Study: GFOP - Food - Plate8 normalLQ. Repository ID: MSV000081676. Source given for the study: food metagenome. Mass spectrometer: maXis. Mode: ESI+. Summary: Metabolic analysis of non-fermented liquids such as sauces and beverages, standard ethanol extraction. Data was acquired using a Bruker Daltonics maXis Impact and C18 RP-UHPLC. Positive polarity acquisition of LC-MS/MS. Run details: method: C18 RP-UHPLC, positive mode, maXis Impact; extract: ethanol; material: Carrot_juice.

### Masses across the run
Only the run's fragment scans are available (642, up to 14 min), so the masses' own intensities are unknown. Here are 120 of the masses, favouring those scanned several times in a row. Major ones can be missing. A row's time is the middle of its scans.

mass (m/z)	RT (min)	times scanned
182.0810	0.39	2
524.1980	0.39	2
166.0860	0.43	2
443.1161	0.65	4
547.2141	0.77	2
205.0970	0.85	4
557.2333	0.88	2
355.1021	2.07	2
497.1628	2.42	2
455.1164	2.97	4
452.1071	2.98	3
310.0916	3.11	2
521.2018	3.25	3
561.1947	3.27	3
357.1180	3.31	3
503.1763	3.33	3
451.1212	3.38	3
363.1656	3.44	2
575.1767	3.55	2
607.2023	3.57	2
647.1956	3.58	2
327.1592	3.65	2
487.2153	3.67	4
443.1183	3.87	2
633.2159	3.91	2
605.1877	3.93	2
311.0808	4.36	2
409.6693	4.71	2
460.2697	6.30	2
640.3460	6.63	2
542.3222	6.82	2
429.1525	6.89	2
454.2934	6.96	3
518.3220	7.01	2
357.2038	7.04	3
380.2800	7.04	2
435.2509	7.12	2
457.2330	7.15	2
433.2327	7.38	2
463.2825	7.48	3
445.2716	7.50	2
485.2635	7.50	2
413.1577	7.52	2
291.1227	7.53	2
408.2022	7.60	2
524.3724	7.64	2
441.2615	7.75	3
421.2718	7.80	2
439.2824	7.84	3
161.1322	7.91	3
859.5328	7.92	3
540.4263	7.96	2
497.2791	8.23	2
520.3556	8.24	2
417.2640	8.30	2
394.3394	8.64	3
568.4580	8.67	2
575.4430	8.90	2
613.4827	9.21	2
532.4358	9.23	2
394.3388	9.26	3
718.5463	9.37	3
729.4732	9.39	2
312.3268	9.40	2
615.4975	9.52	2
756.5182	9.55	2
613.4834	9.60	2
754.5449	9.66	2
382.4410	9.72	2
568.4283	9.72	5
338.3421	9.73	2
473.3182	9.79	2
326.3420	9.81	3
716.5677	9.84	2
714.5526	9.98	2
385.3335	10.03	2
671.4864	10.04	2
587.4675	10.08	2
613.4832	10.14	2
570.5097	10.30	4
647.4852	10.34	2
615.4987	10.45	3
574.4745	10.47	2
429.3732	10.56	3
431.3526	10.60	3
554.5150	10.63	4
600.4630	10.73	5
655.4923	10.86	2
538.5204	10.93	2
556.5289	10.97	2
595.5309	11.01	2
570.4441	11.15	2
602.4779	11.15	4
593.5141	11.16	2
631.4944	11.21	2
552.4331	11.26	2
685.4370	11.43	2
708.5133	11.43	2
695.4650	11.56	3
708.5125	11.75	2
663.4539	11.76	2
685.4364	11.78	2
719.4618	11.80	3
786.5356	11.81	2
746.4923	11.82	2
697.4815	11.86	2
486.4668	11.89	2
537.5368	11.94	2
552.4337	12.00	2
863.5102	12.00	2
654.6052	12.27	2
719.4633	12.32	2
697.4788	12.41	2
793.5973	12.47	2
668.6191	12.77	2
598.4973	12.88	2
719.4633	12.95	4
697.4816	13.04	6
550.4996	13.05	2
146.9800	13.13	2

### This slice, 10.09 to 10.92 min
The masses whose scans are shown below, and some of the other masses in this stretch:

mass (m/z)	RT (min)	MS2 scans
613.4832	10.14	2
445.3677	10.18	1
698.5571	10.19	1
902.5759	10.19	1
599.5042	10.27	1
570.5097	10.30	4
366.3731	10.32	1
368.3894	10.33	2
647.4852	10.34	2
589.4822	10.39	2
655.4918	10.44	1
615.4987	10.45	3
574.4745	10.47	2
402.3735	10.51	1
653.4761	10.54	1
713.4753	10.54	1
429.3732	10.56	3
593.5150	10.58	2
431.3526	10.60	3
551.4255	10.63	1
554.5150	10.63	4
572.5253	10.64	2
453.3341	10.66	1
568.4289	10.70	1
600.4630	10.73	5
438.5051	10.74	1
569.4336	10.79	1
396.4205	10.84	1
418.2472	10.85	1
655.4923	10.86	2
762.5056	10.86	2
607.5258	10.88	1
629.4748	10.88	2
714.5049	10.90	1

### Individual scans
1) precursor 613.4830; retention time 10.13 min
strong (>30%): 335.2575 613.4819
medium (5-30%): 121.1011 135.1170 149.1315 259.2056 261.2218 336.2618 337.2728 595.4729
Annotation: Ion C39H65O5+, likely [M+H]+ of C39H64O5; structure open. Likely class: Glycerolipids.
Peak formulas, by exact mass:
  m/z 121.1011 C9H13+
  m/z 135.1170 C10H15+
  m/z 149.1315 C11H17+
  m/z 259.2056 C18H27O+
  m/z 261.2218 C18H29O+
  m/z 335.2575 C21H35O3+
  m/z 337.2728 C21H37O3+
  m/z 595.4729 C39H63O4+ (loss of H2O)
  m/z 613.4819 C39H65O5+ (precursor)

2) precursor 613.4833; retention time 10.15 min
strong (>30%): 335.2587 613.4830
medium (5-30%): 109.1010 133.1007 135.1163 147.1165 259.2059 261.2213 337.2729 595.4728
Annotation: Ion C39H65O5+, likely [M+H]+ of C39H64O5; structure open. Likely class: Glycerolipids.
Peak formulas, by exact mass:
  m/z 109.1010 C8H13+
  m/z 133.1007 C10H13+
  m/z 135.1163 C10H15+
  m/z 147.1165 C11H15+
  m/z 259.2059 C18H27O+
  m/z 261.2213 C18H29O+
  m/z 335.2587 C21H35O3+
  m/z 337.2729 C21H37O3+
  m/z 595.4728 C39H63O4+ (loss of H2O)
  m/z 613.4830 C39H65O5+ (precursor)

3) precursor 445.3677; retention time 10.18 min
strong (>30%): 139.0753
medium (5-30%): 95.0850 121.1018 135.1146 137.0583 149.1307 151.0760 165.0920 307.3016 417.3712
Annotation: Best ion formula, uncertain: C29H49O3+. The call may need more than this one scan.
Peak formulas, by exact mass:
  m/z 95.0850 C7H11+
  m/z 121.1018 C9H13+
  m/z 139.0753 C8H11O2+
  m/z 151.0760 C9H11O2+
  m/z 417.3712 C28H49O2+ (loss of CO)

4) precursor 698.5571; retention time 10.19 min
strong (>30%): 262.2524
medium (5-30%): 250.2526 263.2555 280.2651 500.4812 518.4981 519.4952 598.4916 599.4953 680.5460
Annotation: No confident formula. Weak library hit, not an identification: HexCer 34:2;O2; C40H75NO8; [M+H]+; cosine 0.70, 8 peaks.

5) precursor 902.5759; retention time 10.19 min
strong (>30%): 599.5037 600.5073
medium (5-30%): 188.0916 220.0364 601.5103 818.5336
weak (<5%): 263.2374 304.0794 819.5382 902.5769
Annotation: Composition C47H85NO13P+; not identified further. Likely class: Glycerophospholipids.
Peak formulas, by exact mass:
  m/z 188.0916 C8H14NO4+
  m/z 220.0364 C7H11NO5P+
  m/z 263.2374 C18H31O+
  m/z 599.5037 C39H67O4+
  m/z 818.5336 C46H77NO9P+
  m/z 902.5769 C47H85NO13P+ (precursor)

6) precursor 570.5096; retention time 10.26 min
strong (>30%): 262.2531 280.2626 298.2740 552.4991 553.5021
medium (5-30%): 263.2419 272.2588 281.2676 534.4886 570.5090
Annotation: Ion C34H68NO5+, likely [M+H]+ of C34H67NO5; structure open.
Peak formulas, by exact mass:
  m/z 262.2531 C18H32N+
  m/z 272.2588 C16H34NO2+
  m/z 280.2626 C18H34NO+
  m/z 298.2740 C18H36NO2+
  m/z 534.4886 C34H64NO3+ (loss of 2 H2O)
  m/z 552.4991 C34H66NO4+ (loss of H2O)
  m/z 570.5090 C34H68NO5+ (precursor)

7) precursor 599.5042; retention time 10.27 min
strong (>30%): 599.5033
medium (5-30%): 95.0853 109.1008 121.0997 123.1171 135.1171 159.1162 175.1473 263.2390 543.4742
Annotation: Best ion formula, uncertain: C39H67O4+.
Peak formulas, by exact mass:
  m/z 95.0853 C7H11+
  m/z 109.1008 C8H13+
  m/z 123.1171 C9H15+
  m/z 135.1171 C10H15+
  m/z 159.1162 C12H15+
  m/z 175.1473 C13H19+
  m/z 543.4742 C36H63O3+ (loss of C3H4O)
  m/z 599.5033 C39H67O4+ (precursor)

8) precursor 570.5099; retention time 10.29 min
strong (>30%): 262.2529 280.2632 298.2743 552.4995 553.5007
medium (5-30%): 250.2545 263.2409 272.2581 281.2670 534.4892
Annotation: Ion C34H68NO5+, likely [M+H]+ of C34H67NO5; structure open.
Peak formulas, by exact mass:
  m/z 262.2529 C18H32N+
  m/z 272.2581 C16H34NO2+
  m/z 280.2632 C18H34NO+
  m/z 298.2743 C18H36NO2+
  m/z 534.4892 C34H64NO3+ (loss of 2 H2O)
  m/z 552.4995 C34H66NO4+ (loss of H2O)

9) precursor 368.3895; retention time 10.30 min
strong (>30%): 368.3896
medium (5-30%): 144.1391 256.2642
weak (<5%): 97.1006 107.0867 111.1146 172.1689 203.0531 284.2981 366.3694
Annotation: Composition C24H50NO+; not identified further.

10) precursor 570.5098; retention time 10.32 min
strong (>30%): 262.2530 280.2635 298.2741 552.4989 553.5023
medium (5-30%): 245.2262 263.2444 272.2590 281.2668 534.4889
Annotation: Ion C34H68NO5+, likely [M+H]+ of C34H67NO5; structure open.
Peak formulas, by exact mass:
  m/z 245.2262 C18H29+
  m/z 262.2530 C18H32N+
  m/z 272.2590 C16H34NO2+
  m/z 280.2635 C18H34NO+
  m/z 298.2741 C18H36NO2+
  m/z 534.4889 C34H64NO3+ (loss of 2 H2O)
  m/z 552.4989 C34H66NO4+ (loss of H2O)

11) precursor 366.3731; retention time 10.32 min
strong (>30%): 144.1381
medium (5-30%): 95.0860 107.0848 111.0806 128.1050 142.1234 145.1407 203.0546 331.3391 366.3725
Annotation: Composition C24H48NO+; not identified further.
Peak formulas, by exact mass:
  m/z 95.0860 C7H11+
  m/z 107.0848 C8H11+
  m/z 111.0806 C7H11O+
  m/z 144.1381 C8H18NO+
  m/z 366.3725 C24H48NO+ (precursor)

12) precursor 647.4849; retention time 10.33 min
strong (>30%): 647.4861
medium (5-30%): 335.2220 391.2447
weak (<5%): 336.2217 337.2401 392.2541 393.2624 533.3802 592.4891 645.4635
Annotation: Ion C37H68NaO7+, likely [M+Na]+ of C37H68O7; structure open. This scan alone may not settle the call.
Peak formulas, by exact mass:
  m/z 335.2220 C20H31O4+
  m/z 391.2447 C21H36NaO5+
  m/z 393.2624 C23H37O5+
  m/z 533.3802 C30H54NaO6+
  m/z 647.4861 C37H68NaO7+ (precursor)

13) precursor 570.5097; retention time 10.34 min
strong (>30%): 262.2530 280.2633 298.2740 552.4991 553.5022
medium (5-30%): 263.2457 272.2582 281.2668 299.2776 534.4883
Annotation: Ion C34H68NO5+, likely [M+H]+ of C34H67NO5; structure open.
Peak formulas, by exact mass:
  m/z 262.2530 C18H32N+
  m/z 272.2582 C16H34NO2+
  m/z 280.2633 C18H34NO+
  m/z 298.2740 C18H36NO2+
  m/z 534.4883 C34H64NO3+ (loss of 2 H2O)
  m/z 552.4991 C34H66NO4+ (loss of H2O)

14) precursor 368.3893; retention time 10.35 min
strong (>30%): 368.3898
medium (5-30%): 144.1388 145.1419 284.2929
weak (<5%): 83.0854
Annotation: Best ion formula, uncertain: C24H50NO+.
Peak formulas, by exact mass:
  m/z 83.0854 C6H11+
  m/z 144.1388 C8H18NO+
  m/z 368.3898 C24H50NO+ (precursor)
Structure candidates, most likely first:
  N-hexyloctadecanamide, CCCCCCCCCCCCCCCCCC(=O)NCCCCCC as [M+H]+ 10%
  cethexonium, CCCCCCCCCCCCCCCC[N+](C)(C)C1CCCCC1O as [M]+ 8%
  none of these 82%

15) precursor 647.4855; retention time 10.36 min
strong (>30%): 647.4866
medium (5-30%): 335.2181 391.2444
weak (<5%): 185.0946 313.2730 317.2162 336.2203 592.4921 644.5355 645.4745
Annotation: Ion C37H68NaO7+, likely [M+Na]+ of C37H68O7; structure open.
Peak formulas, by exact mass:
  m/z 313.2730 C19H37O3+
  m/z 335.2181 C18H32NaO4+
  m/z 391.2444 C21H36NaO5+
  m/z 647.4866 C37H68NaO7+ (precursor)

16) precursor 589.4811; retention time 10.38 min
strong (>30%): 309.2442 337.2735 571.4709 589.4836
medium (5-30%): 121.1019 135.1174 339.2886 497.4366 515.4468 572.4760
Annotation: Ion C37H65O5+, likely [M+H]+ of C37H64O5; structure open. Likely class: Glycerolipids.
Peak formulas, by exact mass:
  m/z 121.1019 C9H13+
  m/z 135.1174 C10H15+
  m/z 337.2735 C21H37O3+
  m/z 339.2886 C21H39O3+
  m/z 497.4366 C34H57O2+ (loss of C3H8O3)
  m/z 515.4468 C34H59O3+ (loss of C3H6O2)
  m/z 571.4709 C37H63O4+ (loss of H2O)
  m/z 589.4836 C37H65O5+ (precursor)

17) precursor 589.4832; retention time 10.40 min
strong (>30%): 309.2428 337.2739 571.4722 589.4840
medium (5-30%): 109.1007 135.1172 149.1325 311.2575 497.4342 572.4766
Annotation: Composition C37H65O5+; not identified further. Likely class: Glycerolipids.
Peak formulas, by exact mass:
  m/z 109.1007 C8H13+
  m/z 135.1172 C10H15+
  m/z 149.1325 C11H17+
  m/z 309.2428 C19H33O3+
  m/z 311.2575 C19H35O3+
  m/z 337.2739 C21H37O3+
  m/z 497.4342 C34H57O2+ (loss of C3H8O3)
  m/z 571.4722 C37H63O4+ (loss of H2O)
  m/z 589.4840 C37H65O5+ (precursor)

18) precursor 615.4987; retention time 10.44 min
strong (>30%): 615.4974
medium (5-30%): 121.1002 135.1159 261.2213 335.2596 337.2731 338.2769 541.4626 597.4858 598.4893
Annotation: Best ion formula, uncertain: C39H67O5+.
Peak formulas, by exact mass:
  m/z 121.1002 C9H13+
  m/z 135.1159 C10H15+
  m/z 261.2213 C18H29O+
  m/z 337.2731 C21H37O3+
  m/z 541.4626 C36H61O3+ (loss of C3H6O2)
  m/z 597.4858 C39H65O4+ (loss of H2O)
  m/z 615.4974 C39H67O5+ (precursor)

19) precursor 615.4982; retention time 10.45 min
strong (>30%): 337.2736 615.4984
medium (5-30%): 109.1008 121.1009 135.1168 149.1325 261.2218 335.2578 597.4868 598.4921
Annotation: Composition C39H67O5+; not identified further. Likely class: Glycerolipids.
Peak formulas, by exact mass:
  m/z 109.1008 C8H13+
  m/z 121.1009 C9H13+
  m/z 135.1168 C10H15+
  m/z 149.1325 C11H17+
  m/z 261.2218 C18H29O+
  m/z 335.2578 C21H35O3+
  m/z 337.2736 C21H37O3+
  m/z 597.4868 C39H65O4+ (loss of H2O)
  m/z 615.4984 C39H67O5+ (precursor)

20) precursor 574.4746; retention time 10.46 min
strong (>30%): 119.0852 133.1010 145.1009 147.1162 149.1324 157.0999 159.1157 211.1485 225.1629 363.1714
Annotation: Fragments with one fitting formula: 149.1324 C11H17+, 147.1162 C11H15+, 145.1009 C11H13+, 133.1010 C10H13+, 119.0852 C9H11+. No confident formula. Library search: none.

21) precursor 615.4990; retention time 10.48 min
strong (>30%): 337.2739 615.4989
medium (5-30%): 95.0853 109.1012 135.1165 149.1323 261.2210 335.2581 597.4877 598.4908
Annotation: Composition C39H67O5+; not identified further. Likely class: Glycerolipids.
Peak formulas, by exact mass:
  m/z 95.0853 C7H11+
  m/z 109.1012 C8H13+
  m/z 135.1165 C10H15+
  m/z 149.1323 C11H17+
  m/z 261.2210 C18H29O+
  m/z 335.2581 C21H35O3+
  m/z 337.2739 C21H37O3+
  m/z 597.4877 C39H65O4+ (loss of H2O)
  m/z 615.4989 C39H67O5+ (precursor)

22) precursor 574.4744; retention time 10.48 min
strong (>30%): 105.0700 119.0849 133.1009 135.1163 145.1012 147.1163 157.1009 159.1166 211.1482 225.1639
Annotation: Fragments with one fitting formula: 159.1166 C12H15+, 157.1009 C12H13+, 147.1163 C11H15+, 145.1012 C11H13+, 135.1163 C10H15+, 133.1009 C10H13+, 119.0849 C9H11+, 105.0700 C8H9+. Candidate ion formulas, none certain: C36H65NO2P+ 0.13. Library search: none.

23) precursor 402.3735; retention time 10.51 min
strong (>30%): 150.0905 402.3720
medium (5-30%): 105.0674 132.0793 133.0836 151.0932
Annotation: Candidate ion formulas, none certain: C27H48NO+ 0.51. If right, neutral C27H47NO, [M+H]+. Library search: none.

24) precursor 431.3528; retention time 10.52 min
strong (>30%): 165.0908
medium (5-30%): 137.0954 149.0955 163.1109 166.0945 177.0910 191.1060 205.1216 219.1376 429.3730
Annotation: Best ion formula, uncertain: C28H47O3+. This scan alone may not settle the call.
Peak formulas, by exact mass:
  m/z 137.0954 C9H13O+
  m/z 149.0955 C10H13O+
  m/z 163.1109 C11H15O+
  m/z 165.0908 C10H13O2+
  m/z 177.0910 C11H13O2+
  m/z 191.1060 C12H15O2+
  m/z 205.1216 C13H17O2+
  m/z 219.1376 C14H19O2+
Structure candidates for C28H46O3 [M+H]+, most likely first:
  CC1=C(C)C2=C(CCC(C)(CCCC(C)CCCC(C)CCCC(C)C)O2)C(=O)C1=O 6%
  CC(=CCC1=C(O)C(C)=C(C)C(=O)C1=O)CCCC(C)CCCC(C)CCCC(C)C 3%
  Cc1c(O)cc2c(c1C)OC(C)(CCCC(C)CCCC(C)CCCC(C)C)CC2=O 3%
  none of these 88%

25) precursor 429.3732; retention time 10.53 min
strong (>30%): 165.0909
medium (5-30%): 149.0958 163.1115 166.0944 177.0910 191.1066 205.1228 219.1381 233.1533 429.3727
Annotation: Ion C29H49O2+, likely [M+H]+ of C29H48O2; structure open. Likely class: Prenol lipids.
Peak formulas, by exact mass:
  m/z 149.0958 C10H13O+
  m/z 163.1115 C11H15O+
  m/z 165.0909 C10H13O2+
  m/z 177.0910 C11H13O2+
  m/z 191.1066 C12H15O2+
  m/z 205.1228 C13H17O2+
  m/z 219.1381 C14H19O2+
  m/z 233.1533 C15H21O2+
  m/z 429.3727 C29H49O2+ (precursor)

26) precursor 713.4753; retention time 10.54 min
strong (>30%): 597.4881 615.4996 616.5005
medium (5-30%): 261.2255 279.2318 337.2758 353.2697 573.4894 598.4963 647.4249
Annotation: Best ion formula, uncertain: C37H71NaO9P+. This ion alone may not settle the call.

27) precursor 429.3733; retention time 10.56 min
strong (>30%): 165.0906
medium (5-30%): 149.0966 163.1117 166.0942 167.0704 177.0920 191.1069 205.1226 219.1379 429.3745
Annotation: Ion C29H49O2+, likely [M+H]+ of C29H48O2; structure open. Likely class: Prenol lipids.
Peak formulas, by exact mass:
  m/z 149.0966 C10H13O+
  m/z 163.1117 C11H15O+
  m/z 165.0906 C10H13O2+
  m/z 191.1069 C12H15O2+
  m/z 205.1226 C13H17O2+
  m/z 219.1379 C14H19O2+
  m/z 429.3745 C29H49O2+ (precursor)

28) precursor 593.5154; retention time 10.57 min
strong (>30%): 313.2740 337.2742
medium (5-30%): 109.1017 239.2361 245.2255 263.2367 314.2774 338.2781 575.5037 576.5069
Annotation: Ion C37H69O5+, likely [M+H]+ of C37H68O5; structure open. Likely class: Glycerolipids.
Peak formulas, by exact mass:
  m/z 109.1017 C8H13+
  m/z 239.2361 C16H31O+
  m/z 245.2255 C18H29+
  m/z 263.2367 C18H31O+
  m/z 313.2740 C19H37O3+
  m/z 337.2742 C21H37O3+
  m/z 575.5037 C37H67O4+ (loss of H2O)

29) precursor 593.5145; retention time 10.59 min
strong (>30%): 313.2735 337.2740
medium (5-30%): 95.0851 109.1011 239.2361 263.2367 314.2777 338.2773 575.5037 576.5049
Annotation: Ion C37H69O5+, likely [M+H]+ of C37H68O5; structure open. Likely class: Glycerolipids.
Peak formulas, by exact mass:
  m/z 95.0851 C7H11+
  m/z 109.1011 C8H13+
  m/z 239.2361 C16H31O+
  m/z 263.2367 C18H31O+
  m/z 313.2735 C19H37O3+
  m/z 337.2740 C21H37O3+
  m/z 575.5037 C37H67O4+ (loss of H2O)

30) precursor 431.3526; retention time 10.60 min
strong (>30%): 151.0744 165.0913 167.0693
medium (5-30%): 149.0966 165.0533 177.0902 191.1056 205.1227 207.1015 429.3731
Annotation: Best ion formula, uncertain: C28H47O3+. This scan alone may not settle the call.
Peak formulas, by exact mass:
  m/z 149.0966 C10H13O+
  m/z 151.0744 C9H11O2+
  m/z 165.0913 C10H13O2+
  m/z 167.0693 C9H11O3+
  m/z 177.0902 C11H13O2+
  m/z 191.1056 C12H15O2+
  m/z 205.1227 C13H17O2+
  m/z 207.1015 C12H15O3+
Structure candidates for C28H46O3 [M+H]+, most likely first:
  CC1=C(C)C2=C(CCC(C)(CCCC(C)CCCC(C)CCCC(C)C)O2)C(=O)C1=O 7%
  CC(=CCC1=C(O)C(C)=C(C)C(=O)C1=O)CCCC(C)CCCC(C)CCCC(C)C 4%
  Cc1c(O)cc2c(c1C)OC(C)(CCCC(C)CCCC(C)CCCC(C)C)CC2=O 3%
  none of these 86%

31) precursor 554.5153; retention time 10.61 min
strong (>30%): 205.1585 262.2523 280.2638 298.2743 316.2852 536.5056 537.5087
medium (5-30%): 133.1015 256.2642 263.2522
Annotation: Composition C34H68NO4+; not identified further.
Peak formulas, by exact mass:
  m/z 133.1015 C10H13+
  m/z 205.1585 C14H21O+
  m/z 262.2523 C18H32N+
  m/z 280.2638 C18H34NO+
  m/z 298.2743 C18H36NO2+
  m/z 316.2852 C18H38NO3+

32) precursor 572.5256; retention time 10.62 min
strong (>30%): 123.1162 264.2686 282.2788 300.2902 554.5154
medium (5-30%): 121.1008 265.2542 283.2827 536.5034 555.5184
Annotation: Ion C34H70NO5+, likely [M+H]+ of C34H69NO5; structure open.
Peak formulas, by exact mass:
  m/z 121.1008 C9H13+
  m/z 123.1162 C9H15+
  m/z 264.2686 C18H34N+
  m/z 282.2788 C18H36NO+
  m/z 300.2902 C18H38NO2+
  m/z 536.5034 C34H66NO3+ (loss of 2 H2O)
  m/z 554.5154 C34H68NO4+ (loss of H2O)

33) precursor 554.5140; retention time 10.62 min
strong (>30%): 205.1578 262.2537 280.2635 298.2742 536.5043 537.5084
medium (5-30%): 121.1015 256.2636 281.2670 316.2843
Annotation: Composition C34H68NO4+; not identified further.
Peak formulas, by exact mass:
  m/z 121.1015 C9H13+
  m/z 205.1578 C14H21O+
  m/z 256.2636 C16H34NO+
  m/z 280.2635 C18H34NO+
  m/z 298.2742 C18H36NO2+
  m/z 316.2843 C18H38NO3+
  m/z 536.5043 C34H66NO3+ (loss of H2O)

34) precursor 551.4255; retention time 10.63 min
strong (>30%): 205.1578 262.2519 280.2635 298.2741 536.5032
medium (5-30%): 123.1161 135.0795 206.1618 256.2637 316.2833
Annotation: Fragments with one fitting formula: 123.1161 C9H15+. No confident formula. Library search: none.

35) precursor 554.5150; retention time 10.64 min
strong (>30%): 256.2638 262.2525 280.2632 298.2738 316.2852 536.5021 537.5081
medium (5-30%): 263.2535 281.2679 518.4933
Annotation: Composition C34H68NO4+; not identified further.
Peak formulas, by exact mass:
  m/z 256.2638 C16H34NO+
  m/z 262.2525 C18H32N+
  m/z 280.2632 C18H34NO+
  m/z 298.2738 C18H36NO2+
  m/z 316.2852 C18H38NO3+
  m/z 518.4933 C34H64NO2+ (loss of 2 H2O)
  m/z 536.5021 C34H66NO3+ (loss of H2O)

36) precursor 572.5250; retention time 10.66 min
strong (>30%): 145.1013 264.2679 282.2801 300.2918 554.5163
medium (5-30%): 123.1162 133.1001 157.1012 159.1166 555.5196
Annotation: Best ion formula, uncertain: C34H70NO5+.
Peak formulas, by exact mass:
  m/z 123.1162 C9H15+
  m/z 133.1001 C10H13+
  m/z 145.1013 C11H13+
  m/z 157.1012 C12H13+
  m/z 159.1166 C12H15+
  m/z 264.2679 C18H34N+

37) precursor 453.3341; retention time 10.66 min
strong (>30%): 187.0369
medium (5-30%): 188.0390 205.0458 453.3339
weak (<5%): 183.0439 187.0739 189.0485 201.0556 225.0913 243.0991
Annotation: Best ion formula, uncertain: C28H46NaO3+.
Peak formulas, by exact mass:
  m/z 187.0369 C9H8NaO3+
  m/z 453.3339 C28H46NaO3+ (precursor)
Structure candidates for C28H46O3 [M+Na]+, most likely first:
  Cc1c(O)cc2c(c1C=O)OC(C)(CCCC(C)CCCC(C)CCCC(C)C)CC2 11%
  Cc1cc(O)c(C=O)c2c1OC(C)(CCCC(C)CCCC(C)CCCC(C)C)CC2 10%
  CC(=O)c1c(O)ccc2c1OC(C)(CCCC(C)CCCC(C)CCCC(C)C)CC2 6%
  CC(=O)c1cc2c(cc1O)OC(C)(CCCC(C)CCCC(C)CCCC(C)C)CC2 4%
  none of these 69%

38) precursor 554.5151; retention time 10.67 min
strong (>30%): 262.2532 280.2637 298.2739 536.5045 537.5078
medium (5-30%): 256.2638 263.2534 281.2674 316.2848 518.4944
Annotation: Composition C34H68NO4+; not identified further.
Peak formulas, by exact mass:
  m/z 256.2638 C16H34NO+
  m/z 262.2532 C18H32N+
  m/z 280.2637 C18H34NO+
  m/z 298.2739 C18H36NO2+
  m/z 316.2848 C18H38NO3+
  m/z 518.4944 C34H64NO2+ (loss of 2 H2O)
  m/z 536.5045 C34H66NO3+ (loss of H2O)

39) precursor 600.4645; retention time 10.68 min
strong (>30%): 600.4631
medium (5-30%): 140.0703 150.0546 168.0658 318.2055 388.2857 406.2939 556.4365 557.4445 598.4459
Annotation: Fragments with one fitting formula: 168.0658 C8H10NO3+, 140.0703 C7H10NO2+. No confident formula. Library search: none.

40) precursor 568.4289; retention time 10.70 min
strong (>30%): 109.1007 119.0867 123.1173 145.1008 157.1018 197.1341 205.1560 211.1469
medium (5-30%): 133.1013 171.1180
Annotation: Fragments with one fitting formula: 145.1008 C11H13+, 133.1013 C10H13+, 123.1173 C9H15+, 109.1007 C8H13+. No confident formula. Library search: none.

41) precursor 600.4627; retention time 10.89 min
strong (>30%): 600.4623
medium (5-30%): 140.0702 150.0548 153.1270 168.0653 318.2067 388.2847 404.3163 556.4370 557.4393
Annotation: Formula only (level 4): ion C37H62NO5+; adduct uncertain.
Peak formulas, by exact mass:
  m/z 140.0702 C7H10NO2+
  m/z 150.0548 C8H8NO2+
  m/z 153.1270 C10H17O+
  m/z 168.0653 C8H10NO3+
  m/z 318.2067 C19H28NO3+
  m/z 388.2847 C24H38NO3+
  m/z 404.3163 C25H42NO3+
  m/z 556.4370 C35H58NO4+ (loss of C2H4O)
  m/z 600.4623 C37H62NO5+ (precursor)

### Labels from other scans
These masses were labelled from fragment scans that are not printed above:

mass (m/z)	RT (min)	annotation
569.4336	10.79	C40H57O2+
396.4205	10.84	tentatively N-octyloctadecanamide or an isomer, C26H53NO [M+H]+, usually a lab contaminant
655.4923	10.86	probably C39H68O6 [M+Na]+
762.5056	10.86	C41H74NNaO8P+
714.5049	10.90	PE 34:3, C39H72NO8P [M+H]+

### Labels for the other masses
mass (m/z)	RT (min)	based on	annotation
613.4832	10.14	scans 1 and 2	probably C39H64O5 [M+H]+
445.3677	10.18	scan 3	tentatively C29H49O3+
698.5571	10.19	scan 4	unknown
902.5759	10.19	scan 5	C47H85NO13P+
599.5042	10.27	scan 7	tentatively C39H67O4+
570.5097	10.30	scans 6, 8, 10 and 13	probably C34H67NO5 [M+H]+
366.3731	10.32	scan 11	C24H48NO+
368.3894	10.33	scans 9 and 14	probably C24H50NO+
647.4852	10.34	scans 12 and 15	probably C37H68O7 [M+Na]+
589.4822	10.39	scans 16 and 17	probably C37H64O5 [M+H]+
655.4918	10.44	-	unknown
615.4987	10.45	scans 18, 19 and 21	tentatively C39H67O5+
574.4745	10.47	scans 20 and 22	unknown
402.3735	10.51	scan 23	unknown
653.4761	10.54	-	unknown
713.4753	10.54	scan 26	tentatively C37H71NaO9P+
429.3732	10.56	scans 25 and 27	probably C29H48O2 [M+H]+
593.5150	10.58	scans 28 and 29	probably C37H68O5 [M+H]+
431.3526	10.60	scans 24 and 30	tentatively C28H47O3+
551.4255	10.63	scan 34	unknown
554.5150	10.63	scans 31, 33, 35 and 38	C34H68NO4+
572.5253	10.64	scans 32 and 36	probably C34H69NO5 [M+H]+
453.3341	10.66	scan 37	tentatively C28H46NaO3+
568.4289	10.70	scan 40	unknown
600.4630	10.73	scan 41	C37H62NO5+
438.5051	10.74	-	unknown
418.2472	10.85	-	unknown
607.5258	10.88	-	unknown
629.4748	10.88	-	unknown